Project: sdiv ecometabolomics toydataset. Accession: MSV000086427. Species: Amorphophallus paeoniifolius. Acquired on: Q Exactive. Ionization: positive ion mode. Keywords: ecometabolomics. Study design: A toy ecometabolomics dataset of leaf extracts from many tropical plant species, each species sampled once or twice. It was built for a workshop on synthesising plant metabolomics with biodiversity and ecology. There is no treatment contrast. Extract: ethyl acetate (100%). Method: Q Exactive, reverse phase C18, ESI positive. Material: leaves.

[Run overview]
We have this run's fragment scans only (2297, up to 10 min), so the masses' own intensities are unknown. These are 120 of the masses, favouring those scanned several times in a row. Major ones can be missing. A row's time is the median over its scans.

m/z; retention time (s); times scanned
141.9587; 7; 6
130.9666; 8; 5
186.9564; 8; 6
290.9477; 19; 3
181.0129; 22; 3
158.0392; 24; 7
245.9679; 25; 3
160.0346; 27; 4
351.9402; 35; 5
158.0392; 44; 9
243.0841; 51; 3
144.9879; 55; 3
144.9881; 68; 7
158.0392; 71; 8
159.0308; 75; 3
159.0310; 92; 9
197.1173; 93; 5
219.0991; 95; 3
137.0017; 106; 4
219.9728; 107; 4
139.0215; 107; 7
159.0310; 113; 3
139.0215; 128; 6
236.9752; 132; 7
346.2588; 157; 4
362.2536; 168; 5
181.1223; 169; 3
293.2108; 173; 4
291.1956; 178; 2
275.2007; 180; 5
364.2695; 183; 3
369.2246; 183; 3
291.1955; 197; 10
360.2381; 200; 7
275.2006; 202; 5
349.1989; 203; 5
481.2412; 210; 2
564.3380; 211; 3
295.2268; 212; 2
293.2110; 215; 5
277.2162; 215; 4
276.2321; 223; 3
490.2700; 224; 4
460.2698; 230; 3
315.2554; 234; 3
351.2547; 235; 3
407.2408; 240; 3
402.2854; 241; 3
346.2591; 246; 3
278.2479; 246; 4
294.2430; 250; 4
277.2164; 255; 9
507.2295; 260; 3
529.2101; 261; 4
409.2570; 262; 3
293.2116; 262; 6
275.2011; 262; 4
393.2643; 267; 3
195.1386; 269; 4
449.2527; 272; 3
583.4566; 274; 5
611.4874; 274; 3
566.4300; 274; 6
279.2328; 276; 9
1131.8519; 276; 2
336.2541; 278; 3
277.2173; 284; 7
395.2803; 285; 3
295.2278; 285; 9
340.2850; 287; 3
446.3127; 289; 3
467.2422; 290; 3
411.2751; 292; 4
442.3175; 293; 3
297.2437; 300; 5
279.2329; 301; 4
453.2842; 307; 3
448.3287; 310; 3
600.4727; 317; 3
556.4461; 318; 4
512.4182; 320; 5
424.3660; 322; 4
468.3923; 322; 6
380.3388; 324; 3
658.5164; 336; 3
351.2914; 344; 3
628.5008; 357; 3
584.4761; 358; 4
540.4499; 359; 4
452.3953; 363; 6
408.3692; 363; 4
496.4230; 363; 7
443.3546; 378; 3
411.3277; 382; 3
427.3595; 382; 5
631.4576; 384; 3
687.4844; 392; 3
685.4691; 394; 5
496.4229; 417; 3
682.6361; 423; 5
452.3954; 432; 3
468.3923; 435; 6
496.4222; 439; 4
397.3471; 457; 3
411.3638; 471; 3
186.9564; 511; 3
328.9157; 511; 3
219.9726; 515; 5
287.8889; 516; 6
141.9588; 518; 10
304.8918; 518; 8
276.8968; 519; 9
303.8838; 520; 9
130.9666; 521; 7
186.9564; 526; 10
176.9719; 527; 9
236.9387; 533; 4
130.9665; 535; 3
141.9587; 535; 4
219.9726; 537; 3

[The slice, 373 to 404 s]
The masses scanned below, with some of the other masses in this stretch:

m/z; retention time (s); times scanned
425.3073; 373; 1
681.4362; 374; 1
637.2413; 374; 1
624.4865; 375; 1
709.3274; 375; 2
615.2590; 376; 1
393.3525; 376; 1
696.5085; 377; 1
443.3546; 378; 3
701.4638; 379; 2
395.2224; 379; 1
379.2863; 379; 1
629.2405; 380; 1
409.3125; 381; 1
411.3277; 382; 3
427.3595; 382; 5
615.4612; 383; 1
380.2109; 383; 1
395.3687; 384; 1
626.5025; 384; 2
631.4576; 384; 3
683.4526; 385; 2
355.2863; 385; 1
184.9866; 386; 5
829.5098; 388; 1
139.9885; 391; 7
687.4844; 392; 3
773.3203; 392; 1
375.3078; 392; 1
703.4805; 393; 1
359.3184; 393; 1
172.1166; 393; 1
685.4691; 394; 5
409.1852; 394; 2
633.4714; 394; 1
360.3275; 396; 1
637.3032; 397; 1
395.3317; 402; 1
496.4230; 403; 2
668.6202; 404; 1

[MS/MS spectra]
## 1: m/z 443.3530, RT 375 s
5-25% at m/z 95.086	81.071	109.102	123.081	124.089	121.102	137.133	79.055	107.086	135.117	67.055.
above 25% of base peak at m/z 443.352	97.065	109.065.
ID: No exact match. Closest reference: Testosterone cypionate, CC12CCC(=O)C=C1CCC1C2CCC2(C)C(OC(=O)CCC3CCCC3)CCC12 ([M+H]+ 413.3050), shifted by +30.0470 (+C2H6). (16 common, 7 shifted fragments) Likely C29H46O3, observed as [M+H]+. The scaffold is a hypothesis.
Peak formulas, by exact mass: 67.055 = C5H7+ | 79.055 = C6H7+ | 81.071 = C6H9+ | 95.086 = C7H11+ | 97.065 = C6H9O+ | 107.086 = C8H11+ | 109.065 = C7H9O+ | 109.102 = C8H13+ | 121.102 = C9H13+ | 123.081 = C8H11O+ | 135.117 = C10H15+ | 137.133 = C10H17+ | 443.352 = C29H47O3+ precursor

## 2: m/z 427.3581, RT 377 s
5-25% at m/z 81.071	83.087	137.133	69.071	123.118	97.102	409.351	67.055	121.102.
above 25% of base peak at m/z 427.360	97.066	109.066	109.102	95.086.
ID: The ion is C29H47O2+. Estimated probability 1.00. Likely class: Steroids and steroid derivatives.
Peak formulas, by exact mass: 67.055 = C5H7+ | 69.071 = C5H9+ | 81.071 = C6H9+ | 83.087 = C6H11+ | 95.086 = C7H11+ | 97.066 = C6H9O+ | 97.102 = C7H13+ | 109.066 = C7H9O+ | 109.102 = C8H13+ | 121.102 = C9H13+ | 123.118 = C9H15+ | 137.133 = C10H17+ | 409.351 = C29H45O+ (H2O lost) | 427.360 = C29H47O2+ precursor

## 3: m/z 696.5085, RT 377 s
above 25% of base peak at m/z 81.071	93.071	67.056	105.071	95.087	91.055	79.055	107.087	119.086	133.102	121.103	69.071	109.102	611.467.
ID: Small ions: 133.102 C10H13+, 121.103 C9H13+, 119.086 C9H11+, 109.102 C8H13+, 107.087 C8H11+, 105.071 C8H9+, 95.087 C7H11+, 93.071 C7H9+, 91.055 C7H7+, 81.071 C6H9+, 79.055 C6H7+, 69.071 C5H9+, 67.056 C5H7+. Often a marker: 91.055 (benzyl or tropylium); isomers are possible. Ranked ion formulas (unconfirmed): C39H70NO9+, score 0.17.

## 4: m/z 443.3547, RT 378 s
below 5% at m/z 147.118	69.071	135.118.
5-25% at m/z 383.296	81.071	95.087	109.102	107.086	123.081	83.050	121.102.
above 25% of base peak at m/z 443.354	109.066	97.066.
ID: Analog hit: testosterone 4-methylvalerate | CC(C)CCC(=O)OC1CCC2C3CCC4=CC(=O)CCC4(C)C3CCC12C | [M+H]+ | delta +56.0626 | +C4H8. 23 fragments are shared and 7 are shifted. Formula C29H46O3, [M+H]+. The formula is firmer than the structure.
Peak formulas, by exact mass: 69.071 = C5H9+ | 81.071 = C6H9+ | 83.050 = C5H7O+ | 95.087 = C7H11+ | 97.066 = C6H9O+ | 107.086 = C8H11+ | 109.066 = C7H9O+ | 121.102 = C9H13+ | 123.081 = C8H11O+ | 135.118 = C10H15+ | 147.118 = C11H15+ | 443.354 = C29H47O3+ precursor

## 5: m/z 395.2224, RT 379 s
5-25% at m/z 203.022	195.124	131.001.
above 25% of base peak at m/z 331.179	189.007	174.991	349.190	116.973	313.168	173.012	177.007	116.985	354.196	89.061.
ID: Small ions: 89.061 C4H9O2+. Often a marker: 89.061 (polyethylene glycol unit); isomers are possible.

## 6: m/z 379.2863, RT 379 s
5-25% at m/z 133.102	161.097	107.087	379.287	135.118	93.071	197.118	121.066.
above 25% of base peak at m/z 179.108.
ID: Ion C23H39O4+, likely [M+H]+ of C23H38O4; structure open. Estimated probability 0.81.
Possible structures for C23H38O4 [M+H]+ (probability): CCCCCCCCCCCC(=O)OC1CC(C)(C)C2=CC(=O)OC2(C)C1 (in silico): 19% | something else: 81%
Peak formulas, by exact mass: 93.071 = C7H9+ | 107.087 = C8H11+ | 121.066 = C8H9O+ | 133.102 = C10H13+ | 135.118 = C10H15+ | 161.097 = C11H13O+ | 179.108 = C11H15O2+ | 197.118 = C11H17O3+ | 379.287 = C23H39O4+ precursor

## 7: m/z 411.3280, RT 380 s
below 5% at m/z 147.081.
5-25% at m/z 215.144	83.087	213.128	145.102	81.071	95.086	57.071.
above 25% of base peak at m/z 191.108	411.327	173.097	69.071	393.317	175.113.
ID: The ion is C28H43O2+. Estimated probability 1.00.
Peak formulas, by exact mass: 57.071 = C4H9+ | 69.071 = C5H9+ | 81.071 = C6H9+ | 83.087 = C6H11+ | 95.086 = C7H11+ | 145.102 = C11H13+ | 147.081 = C10H11O+ | 173.097 = C12H13O+ | 175.113 = C12H15O+ | 191.108 = C12H15O2+ | 213.128 = C15H17O+ | 215.144 = C15H19O+ | 393.317 = C28H41O+ (H2O lost) | 411.327 = C28H43O2+ precursor

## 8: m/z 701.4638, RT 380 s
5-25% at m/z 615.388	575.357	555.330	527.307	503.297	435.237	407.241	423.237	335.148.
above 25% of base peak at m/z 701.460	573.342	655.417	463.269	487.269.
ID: Ranked ion formulas (unconfirmed): C41H65O9+, score 0.67. Top candidate: [M+H]+ of C41H64O9. Assuming C41H65O9+: assigned ions: 655.417 C39H59O8+, 615.388 C36H55O8+, 575.357 C33H51O8+, 573.342 C33H49O8+, 555.330 C33H47O7+, 527.307 C31H43O7+, 503.297 C29H43O7+, 487.269 C28H39O7+, 463.269 C26H39O7+, 435.237 C24H35O7+, 423.237 C23H35O7+, 407.241 C23H35O6+, 335.148 C18H23O6+.

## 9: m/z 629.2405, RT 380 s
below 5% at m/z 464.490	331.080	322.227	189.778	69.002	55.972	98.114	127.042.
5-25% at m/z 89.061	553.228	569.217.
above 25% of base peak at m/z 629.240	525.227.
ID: Mass differences fit C2H4O2 to 569.217. Small ions: 89.061 C4H9O2+. Often a marker: 89.061 (polyethylene glycol unit); isomers are possible. Ranked ion formulas (unconfirmed): C32H36F3N4O4S+, score 0.15.

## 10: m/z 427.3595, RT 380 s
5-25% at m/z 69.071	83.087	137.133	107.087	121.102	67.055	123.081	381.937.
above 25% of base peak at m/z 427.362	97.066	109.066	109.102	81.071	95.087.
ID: The ion is C29H47O2+. Estimated probability 1.00.
Peak formulas, by exact mass: 67.055 = C5H7+ | 69.071 = C5H9+ | 81.071 = C6H9+ | 83.087 = C6H11+ | 95.087 = C7H11+ | 97.066 = C6H9O+ | 107.087 = C8H11+ | 109.066 = C7H9O+ | 109.102 = C8H13+ | 121.102 = C9H13+ | 123.081 = C8H11O+ | 137.133 = C10H17+ | 427.362 = C29H47O2+ precursor

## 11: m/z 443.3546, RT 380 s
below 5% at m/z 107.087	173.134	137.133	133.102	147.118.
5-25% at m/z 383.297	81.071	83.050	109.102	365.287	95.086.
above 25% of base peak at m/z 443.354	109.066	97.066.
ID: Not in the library, but it fragments like Testosterone cypionate (CC12CCC(=O)C=C1CCC1C2CCC2(C)C(OC(=O)CCC3CCCC3)CCC12) offset by +30.0470 = +C2H6. (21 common, 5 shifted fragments) Ion C29H47O3+, neutral C29H46O3. The link is tentative.
Peak formulas, by exact mass: 81.071 = C6H9+ | 83.050 = C5H7O+ | 95.086 = C7H11+ | 97.066 = C6H9O+ | 107.087 = C8H11+ | 109.066 = C7H9O+ | 109.102 = C8H13+ | 133.102 = C10H13+ | 137.133 = C10H17+ | 147.118 = C11H15+ | 173.134 = C13H17+ | 443.354 = C29H47O3+ precursor

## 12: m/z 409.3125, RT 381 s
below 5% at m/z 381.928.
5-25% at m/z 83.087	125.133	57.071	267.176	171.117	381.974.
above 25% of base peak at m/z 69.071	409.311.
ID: The ion is C28H41O2+. Estimated probability 0.97.
Possible structures for C28H40O2 [M+H]+ (probability): Tricholimbrin C, Cc1c2c(cc3c1CCC1(C)C3C(=O)CC1C(C)C=CC(C)C(C)C)CCC(O)C2: 7% | Citreoanthrasteroide A, Cc1c2c(cc3c1C(=O)CC1(C)C3CCC1C(C)C=CC(C)C(C)C)CCC(O)C2: 3% | something else: 90%
Peak formulas, by exact mass: 57.071 = C4H9+ | 69.071 = C5H9+ | 83.087 = C6H11+ | 125.133 = C9H17+ | 171.117 = C13H15+ | 267.176 = C19H23O+ | 409.311 = C28H41O2+ precursor

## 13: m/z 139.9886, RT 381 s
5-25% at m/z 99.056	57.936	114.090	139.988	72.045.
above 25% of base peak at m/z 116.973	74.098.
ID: Likely inorganic or metal-containing ion. This scan alone may not settle the call. Estimated probability 0.77.

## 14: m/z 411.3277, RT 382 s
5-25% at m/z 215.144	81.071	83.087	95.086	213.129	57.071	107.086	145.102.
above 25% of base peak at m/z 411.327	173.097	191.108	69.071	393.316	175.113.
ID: The ion is C28H43O2+. Estimated probability 1.00.
Peak formulas, by exact mass: 57.071 = C4H9+ | 69.071 = C5H9+ | 81.071 = C6H9+ | 83.087 = C6H11+ | 95.086 = C7H11+ | 107.086 = C8H11+ | 145.102 = C11H13+ | 173.097 = C12H13O+ | 175.113 = C12H15O+ | 191.108 = C12H15O2+ | 213.129 = C15H17O+ | 215.144 = C15H19O+ | 393.316 = C28H41O+ (H2O lost) | 411.327 = C28H43O2+ precursor

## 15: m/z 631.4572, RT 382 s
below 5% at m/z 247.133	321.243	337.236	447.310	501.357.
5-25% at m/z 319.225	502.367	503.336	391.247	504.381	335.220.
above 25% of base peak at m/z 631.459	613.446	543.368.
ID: Ion C36H64NaO7+, likely [M+Na]+ of C36H64O7; structure open. Another ion of the same compound would help confirm this. Estimated probability 0.88.
Peak formulas, by exact mass: 501.357 = C29H50NaO5+ | 503.336 = C28H48NaO6+ | 543.368 = C31H52NaO6+ (C5H12O lost) | 613.446 = C36H62NaO6+ (H2O lost) | 631.459 = C36H64NaO7+ precursor

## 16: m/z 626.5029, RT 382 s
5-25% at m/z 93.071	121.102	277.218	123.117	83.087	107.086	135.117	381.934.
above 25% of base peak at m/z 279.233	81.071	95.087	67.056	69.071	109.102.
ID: Elutes with scan 15, and together they fit one molecule, C36H64O7, as [M+Na]+ there and [M+NH4]+ here. So this ion is probably C36H68NO7+.
Peak formulas, by exact mass: 67.056 = C5H7+ | 69.071 = C5H9+ | 81.071 = C6H9+ | 83.087 = C6H11+ | 93.071 = C7H9+ | 95.087 = C7H11+ | 107.086 = C8H11+ | 109.102 = C8H13+ | 121.102 = C9H13+ | 123.117 = C9H15+ | 135.117 = C10H15+ | 277.218 = C18H29O2+ | 279.233 = C18H31O2+

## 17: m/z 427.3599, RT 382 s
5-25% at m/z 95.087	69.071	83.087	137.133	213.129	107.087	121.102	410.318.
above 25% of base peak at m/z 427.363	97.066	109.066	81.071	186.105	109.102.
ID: Ion C29H47O2+, likely [M+H]+ of C29H46O2; structure open. Estimated probability 0.97. Likely class: Steroids and steroid derivatives.
Possible structures for C29H46O2 [M+H]+ (probability): CCC(C=CC(C)C1CCC2C3CCC4=CC(=O)CCC4(C)C3CCC12C)C(C)CO: 7% | C=CC(O)(CCC(C)C1CCC2C3CCC4=CC(=O)CCC4(C)C3CCC12C)C(C)C: 4% | something else: 89%
Peak formulas, by exact mass: 69.071 = C5H9+ | 81.071 = C6H9+ | 83.087 = C6H11+ | 95.087 = C7H11+ | 97.066 = C6H9O+ | 107.087 = C8H11+ | 109.066 = C7H9O+ | 109.102 = C8H13+ | 121.102 = C9H13+ | 137.133 = C10H17+ | 213.129 = C15H17O+ | 427.363 = C29H47O2+ precursor

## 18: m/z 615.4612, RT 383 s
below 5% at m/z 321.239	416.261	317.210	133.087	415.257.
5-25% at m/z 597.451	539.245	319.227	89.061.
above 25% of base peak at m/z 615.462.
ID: Mass differences fit H2O to 597.451. Small ions: 89.061 C4H9O2+. Often a marker: 89.061 (polyethylene glycol unit); isomers are possible.

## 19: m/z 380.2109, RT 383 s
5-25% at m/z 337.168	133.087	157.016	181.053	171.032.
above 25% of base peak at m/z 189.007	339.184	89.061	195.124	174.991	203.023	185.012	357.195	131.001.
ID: Likely metal adduct ion. This scan alone may not settle the call. Estimated probability 0.85.

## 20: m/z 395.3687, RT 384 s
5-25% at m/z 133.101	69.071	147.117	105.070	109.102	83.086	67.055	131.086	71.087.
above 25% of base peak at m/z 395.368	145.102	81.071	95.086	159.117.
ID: Ion C29H47+, likely [M+H-2H2O]+ of C29H50O2; structure open. Estimated probability 0.86. Likely class: Steroids and steroid derivatives.
Peak formulas, by exact mass: 67.055 = C5H7+ | 69.071 = C5H9+ | 71.087 = C5H11+ | 81.071 = C6H9+ | 83.086 = C6H11+ | 95.086 = C7H11+ | 105.070 = C8H9+ | 109.102 = C8H13+ | 131.086 = C10H11+ | 133.101 = C10H13+ | 145.102 = C11H13+ | 147.117 = C11H15+ | 159.117 = C12H15+ | 395.368 = C29H47+ precursor

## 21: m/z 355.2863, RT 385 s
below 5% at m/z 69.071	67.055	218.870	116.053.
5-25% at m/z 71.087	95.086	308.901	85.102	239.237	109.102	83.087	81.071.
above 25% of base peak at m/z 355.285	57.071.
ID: Ranked ion formulas (unconfirmed): C21H39O4+, score 0.76; C22H35N4+, score 0.22. Top candidate: [M+H]+ of C21H38O4. Assuming C21H39O4+: fragment formulas: 239.237 C16H31O+, 109.102 C8H13+, 95.086 C7H11+, 85.102 C6H13+, 83.087 C6H11+, 81.071 C6H9+, 71.087 C5H11+, 69.071 C5H9+, 67.055 C5H7+, 57.071 C4H9+.

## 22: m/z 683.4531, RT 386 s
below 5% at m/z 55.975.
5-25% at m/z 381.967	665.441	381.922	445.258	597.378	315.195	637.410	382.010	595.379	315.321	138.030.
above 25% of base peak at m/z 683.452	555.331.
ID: Mass differences fit H2O to 665.441, C2H6O to 637.410.

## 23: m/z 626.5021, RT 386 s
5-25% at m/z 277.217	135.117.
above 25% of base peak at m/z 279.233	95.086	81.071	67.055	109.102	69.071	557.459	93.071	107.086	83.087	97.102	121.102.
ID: Elutes with scan 15, and together they fit one molecule, C36H64O7, as [M+Na]+ there and [M+NH4]+ here. That would make the ion C36H68NO7+.
Peak formulas, by exact mass: 67.055 = C5H7+ | 69.071 = C5H9+ | 81.071 = C6H9+ | 83.087 = C6H11+ | 93.071 = C7H9+ | 95.086 = C7H11+ | 97.102 = C7H13+ | 107.086 = C8H11+ | 109.102 = C8H13+ | 121.102 = C9H13+ | 135.117 = C10H15+ | 277.217 = C18H29O2+ | 279.233 = C18H31O2+

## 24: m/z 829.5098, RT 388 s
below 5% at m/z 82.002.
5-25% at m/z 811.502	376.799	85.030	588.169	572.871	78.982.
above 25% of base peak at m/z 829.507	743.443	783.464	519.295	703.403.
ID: Mass differences fit H2O to 811.502, C2H6O to 783.464. Small ions: 85.030 C4H5O2+.

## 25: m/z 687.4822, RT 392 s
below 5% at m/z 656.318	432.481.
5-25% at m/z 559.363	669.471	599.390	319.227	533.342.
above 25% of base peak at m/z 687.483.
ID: Mass differences fit H2O to 669.471. Ranked ion formulas (unconfirmed): C39H68NaO8+, score 0.78. Top candidate: [M+Na]+ of C39H68O8. Assuming C39H68NaO8+: peaks explained: 669.471 C39H66NaO7+, 599.390 C34H56NaO7+, 559.363 C31H52NaO7+, 533.342 C29H50NaO7+.

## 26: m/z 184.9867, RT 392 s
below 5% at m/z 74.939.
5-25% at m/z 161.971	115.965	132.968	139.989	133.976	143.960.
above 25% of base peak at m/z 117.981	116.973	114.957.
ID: Likely inorganic or metal-containing ion. Estimated probability 0.80.

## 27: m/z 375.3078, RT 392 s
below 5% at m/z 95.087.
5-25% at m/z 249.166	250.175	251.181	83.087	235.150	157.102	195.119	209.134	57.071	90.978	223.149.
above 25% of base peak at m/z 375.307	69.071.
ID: The ion is C28H39+. Estimated probability 1.00.
Peak formulas, by exact mass: 57.071 = C4H9+ | 69.071 = C5H9+ | 83.087 = C6H11+ | 95.087 = C7H11+ | 157.102 = C12H13+ | 195.119 = C15H15+ | 209.134 = C16H17+ | 223.149 = C17H19+ | 235.150 = C18H19+ | 249.166 = C19H21+ | 251.181 = C19H23+ | 375.307 = C28H39+ precursor

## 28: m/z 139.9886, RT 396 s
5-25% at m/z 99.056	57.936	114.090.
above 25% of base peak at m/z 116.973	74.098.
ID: Not annotated.

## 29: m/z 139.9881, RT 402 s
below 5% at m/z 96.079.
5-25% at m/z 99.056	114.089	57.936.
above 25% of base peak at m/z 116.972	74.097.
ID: Not annotated.

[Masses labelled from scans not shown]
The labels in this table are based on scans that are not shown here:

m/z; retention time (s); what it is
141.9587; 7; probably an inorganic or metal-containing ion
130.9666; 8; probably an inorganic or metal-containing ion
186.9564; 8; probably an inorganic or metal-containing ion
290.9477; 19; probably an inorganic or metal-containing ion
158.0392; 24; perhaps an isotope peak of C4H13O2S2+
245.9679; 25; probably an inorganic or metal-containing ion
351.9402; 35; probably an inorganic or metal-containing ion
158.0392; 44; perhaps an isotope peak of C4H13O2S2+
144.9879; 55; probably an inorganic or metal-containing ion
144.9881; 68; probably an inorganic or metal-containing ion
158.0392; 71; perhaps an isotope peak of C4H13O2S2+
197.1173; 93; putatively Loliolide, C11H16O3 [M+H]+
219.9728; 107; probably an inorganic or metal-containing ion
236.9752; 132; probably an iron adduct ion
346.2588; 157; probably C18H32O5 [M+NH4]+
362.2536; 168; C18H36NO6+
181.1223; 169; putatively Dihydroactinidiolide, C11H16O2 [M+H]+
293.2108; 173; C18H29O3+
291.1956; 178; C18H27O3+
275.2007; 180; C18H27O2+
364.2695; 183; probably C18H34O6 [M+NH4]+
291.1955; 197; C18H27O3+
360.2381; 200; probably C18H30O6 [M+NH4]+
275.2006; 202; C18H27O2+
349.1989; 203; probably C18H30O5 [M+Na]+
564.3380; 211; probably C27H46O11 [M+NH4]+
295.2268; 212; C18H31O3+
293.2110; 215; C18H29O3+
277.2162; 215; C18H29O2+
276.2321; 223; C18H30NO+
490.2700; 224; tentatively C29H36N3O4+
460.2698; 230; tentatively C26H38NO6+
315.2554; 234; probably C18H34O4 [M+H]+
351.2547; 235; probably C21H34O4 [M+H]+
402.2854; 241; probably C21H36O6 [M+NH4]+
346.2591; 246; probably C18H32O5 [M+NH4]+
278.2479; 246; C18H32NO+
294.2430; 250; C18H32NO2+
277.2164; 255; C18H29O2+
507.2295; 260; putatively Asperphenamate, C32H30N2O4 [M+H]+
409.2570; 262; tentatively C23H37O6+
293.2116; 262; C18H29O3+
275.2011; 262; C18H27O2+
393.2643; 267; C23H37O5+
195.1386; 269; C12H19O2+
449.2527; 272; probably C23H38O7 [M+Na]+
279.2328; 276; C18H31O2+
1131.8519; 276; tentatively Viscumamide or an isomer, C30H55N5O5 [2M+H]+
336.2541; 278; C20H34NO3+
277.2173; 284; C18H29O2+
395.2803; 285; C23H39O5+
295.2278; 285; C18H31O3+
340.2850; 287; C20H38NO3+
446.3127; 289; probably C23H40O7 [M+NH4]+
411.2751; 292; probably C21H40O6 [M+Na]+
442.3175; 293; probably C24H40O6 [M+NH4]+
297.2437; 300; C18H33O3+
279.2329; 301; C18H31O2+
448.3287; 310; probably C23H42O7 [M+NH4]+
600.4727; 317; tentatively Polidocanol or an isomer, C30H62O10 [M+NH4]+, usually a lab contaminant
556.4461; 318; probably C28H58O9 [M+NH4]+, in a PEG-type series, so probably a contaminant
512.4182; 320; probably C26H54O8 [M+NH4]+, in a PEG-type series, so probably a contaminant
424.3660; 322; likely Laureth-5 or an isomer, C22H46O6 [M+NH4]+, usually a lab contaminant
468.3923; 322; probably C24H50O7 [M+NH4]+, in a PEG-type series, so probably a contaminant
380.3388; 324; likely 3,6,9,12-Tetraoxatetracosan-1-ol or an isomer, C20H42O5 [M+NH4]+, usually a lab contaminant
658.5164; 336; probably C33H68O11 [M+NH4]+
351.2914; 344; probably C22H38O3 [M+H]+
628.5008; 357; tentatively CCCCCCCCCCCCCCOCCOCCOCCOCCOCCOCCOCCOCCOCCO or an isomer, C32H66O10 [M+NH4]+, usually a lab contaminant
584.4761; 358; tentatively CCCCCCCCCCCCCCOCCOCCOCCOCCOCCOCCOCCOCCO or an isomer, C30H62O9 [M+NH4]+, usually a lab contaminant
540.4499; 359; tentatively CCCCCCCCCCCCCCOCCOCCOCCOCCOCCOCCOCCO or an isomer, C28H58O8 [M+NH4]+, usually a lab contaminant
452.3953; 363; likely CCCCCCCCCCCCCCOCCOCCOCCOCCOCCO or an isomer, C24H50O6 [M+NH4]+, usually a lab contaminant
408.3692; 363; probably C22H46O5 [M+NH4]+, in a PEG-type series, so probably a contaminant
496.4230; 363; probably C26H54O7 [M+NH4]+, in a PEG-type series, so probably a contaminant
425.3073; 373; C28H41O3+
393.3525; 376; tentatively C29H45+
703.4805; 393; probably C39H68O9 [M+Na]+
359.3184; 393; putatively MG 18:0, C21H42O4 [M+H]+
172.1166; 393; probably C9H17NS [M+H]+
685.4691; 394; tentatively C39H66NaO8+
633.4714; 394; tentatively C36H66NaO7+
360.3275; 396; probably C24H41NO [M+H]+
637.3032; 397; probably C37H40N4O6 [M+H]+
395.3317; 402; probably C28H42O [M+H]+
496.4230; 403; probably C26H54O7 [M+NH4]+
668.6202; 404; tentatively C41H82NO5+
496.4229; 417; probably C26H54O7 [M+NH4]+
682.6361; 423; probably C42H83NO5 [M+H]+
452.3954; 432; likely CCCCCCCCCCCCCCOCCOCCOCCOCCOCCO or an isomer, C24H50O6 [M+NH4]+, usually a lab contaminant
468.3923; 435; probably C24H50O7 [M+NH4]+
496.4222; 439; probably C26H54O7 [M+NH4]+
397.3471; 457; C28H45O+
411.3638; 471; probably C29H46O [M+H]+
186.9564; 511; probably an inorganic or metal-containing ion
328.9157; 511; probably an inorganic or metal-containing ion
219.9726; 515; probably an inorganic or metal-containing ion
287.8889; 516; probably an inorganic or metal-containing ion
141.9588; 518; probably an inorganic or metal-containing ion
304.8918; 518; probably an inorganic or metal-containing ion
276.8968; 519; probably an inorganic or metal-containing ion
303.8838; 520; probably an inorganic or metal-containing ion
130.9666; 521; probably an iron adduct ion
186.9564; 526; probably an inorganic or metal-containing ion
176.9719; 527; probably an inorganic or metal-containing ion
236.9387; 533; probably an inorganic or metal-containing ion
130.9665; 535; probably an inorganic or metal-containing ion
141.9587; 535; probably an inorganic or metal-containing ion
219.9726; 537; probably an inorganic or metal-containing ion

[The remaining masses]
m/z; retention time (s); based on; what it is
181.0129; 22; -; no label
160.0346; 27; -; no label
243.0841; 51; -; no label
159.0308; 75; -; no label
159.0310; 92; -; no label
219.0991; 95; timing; probably [M+Na]+ of the molecule that gives 197.1173 (putatively Loliolide)
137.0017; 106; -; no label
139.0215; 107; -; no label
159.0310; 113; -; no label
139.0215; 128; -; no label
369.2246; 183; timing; probably [M+Na]+ of the molecule that gives 364.2695 (C18H34O6)
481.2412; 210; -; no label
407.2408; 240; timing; probably [M+Na]+ of the molecule that gives 402.2854 (C21H36O6)
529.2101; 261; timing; probably [M+Na]+ of the molecule that gives 507.2295 (putatively Asperphenamate)
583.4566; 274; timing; probably [M+NH4]+ of the molecule that gives 1131.8519 (tentatively Viscumamide or an isomer)
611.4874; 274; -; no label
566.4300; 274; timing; probably [M+H]+ of the molecule that gives 1131.8519 (tentatively Viscumamide or an isomer)
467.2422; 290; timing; probably [M+K]+ of the molecule that gives 446.3127 (C23H40O7)
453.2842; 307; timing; probably [M+Na]+ of the molecule that gives 448.3287 (C23H42O7)
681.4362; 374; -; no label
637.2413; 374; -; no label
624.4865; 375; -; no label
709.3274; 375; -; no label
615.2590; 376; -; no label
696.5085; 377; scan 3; no label
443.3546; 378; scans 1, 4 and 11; probably C29H46O3 [M+H]+
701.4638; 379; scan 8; no label
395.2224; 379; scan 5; no label
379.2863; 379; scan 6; probably C23H38O4 [M+H]+
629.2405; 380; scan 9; no label
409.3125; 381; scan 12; C28H41O2+
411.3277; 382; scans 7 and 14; C28H43O2+
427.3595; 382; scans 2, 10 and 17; probably C29H46O2 [M+H]+
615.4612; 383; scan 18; no label
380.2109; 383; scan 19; probably a metal adduct ion
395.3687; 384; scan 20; probably C29H50O2 [M+H-2H2O]+
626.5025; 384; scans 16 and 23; probably C36H64O7 [M+NH4]+
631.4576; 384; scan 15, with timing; probably [M+Na]+ of the molecule that gives 626.5025 (C36H64O7)
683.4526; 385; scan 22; no label
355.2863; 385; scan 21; no label
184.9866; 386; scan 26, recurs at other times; probably an inorganic or metal-containing ion (perhaps background, or a peak's tail)
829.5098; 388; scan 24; no label
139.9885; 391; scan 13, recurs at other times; probably an inorganic or metal-containing ion (perhaps background, or a peak's tail)
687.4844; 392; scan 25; no label
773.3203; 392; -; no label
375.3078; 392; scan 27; C28H39+
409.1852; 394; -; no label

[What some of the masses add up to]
- At 93 s, 2 masses probably come from one molecule, putatively Loliolide (C11H16O3): 197.1173 [M+H]+ and 219.0991 [M+Na]+.
- At 183 s, 2 masses probably come from one molecule, C18H34O6: 364.2695 [M+NH4]+ and 369.2246 [M+Na]+.
- At 241 s, 2 masses probably come from one molecule, C21H36O6: 402.2854 [M+NH4]+ and 407.2408 [M+Na]+.
- At 260 s, 2 masses probably come from one molecule, putatively Asperphenamate (C32H30N2O4): 507.2295 [M+H]+ and 529.2101 [M+Na]+.
- At 276 s, 3 masses probably come from one molecule, tentatively Viscumamide or an isomer (C30H55N5O5): 1131.8519 [2M+H]+, 566.4300 [M+H]+ and 583.4566 [M+NH4]+.
- At 289 s, 2 masses probably come from one molecule, C23H40O7: 446.3127 [M+NH4]+ and 467.2422 [M+K]+.
- At 310 s, 2 masses probably come from one molecule, C23H42O7: 448.3287 [M+NH4]+ and 453.2842 [M+Na]+.
- At 384 s, 2 masses probably come from one molecule, C36H64O7: 626.5025 [M+NH4]+ and 631.4576 [M+Na]+.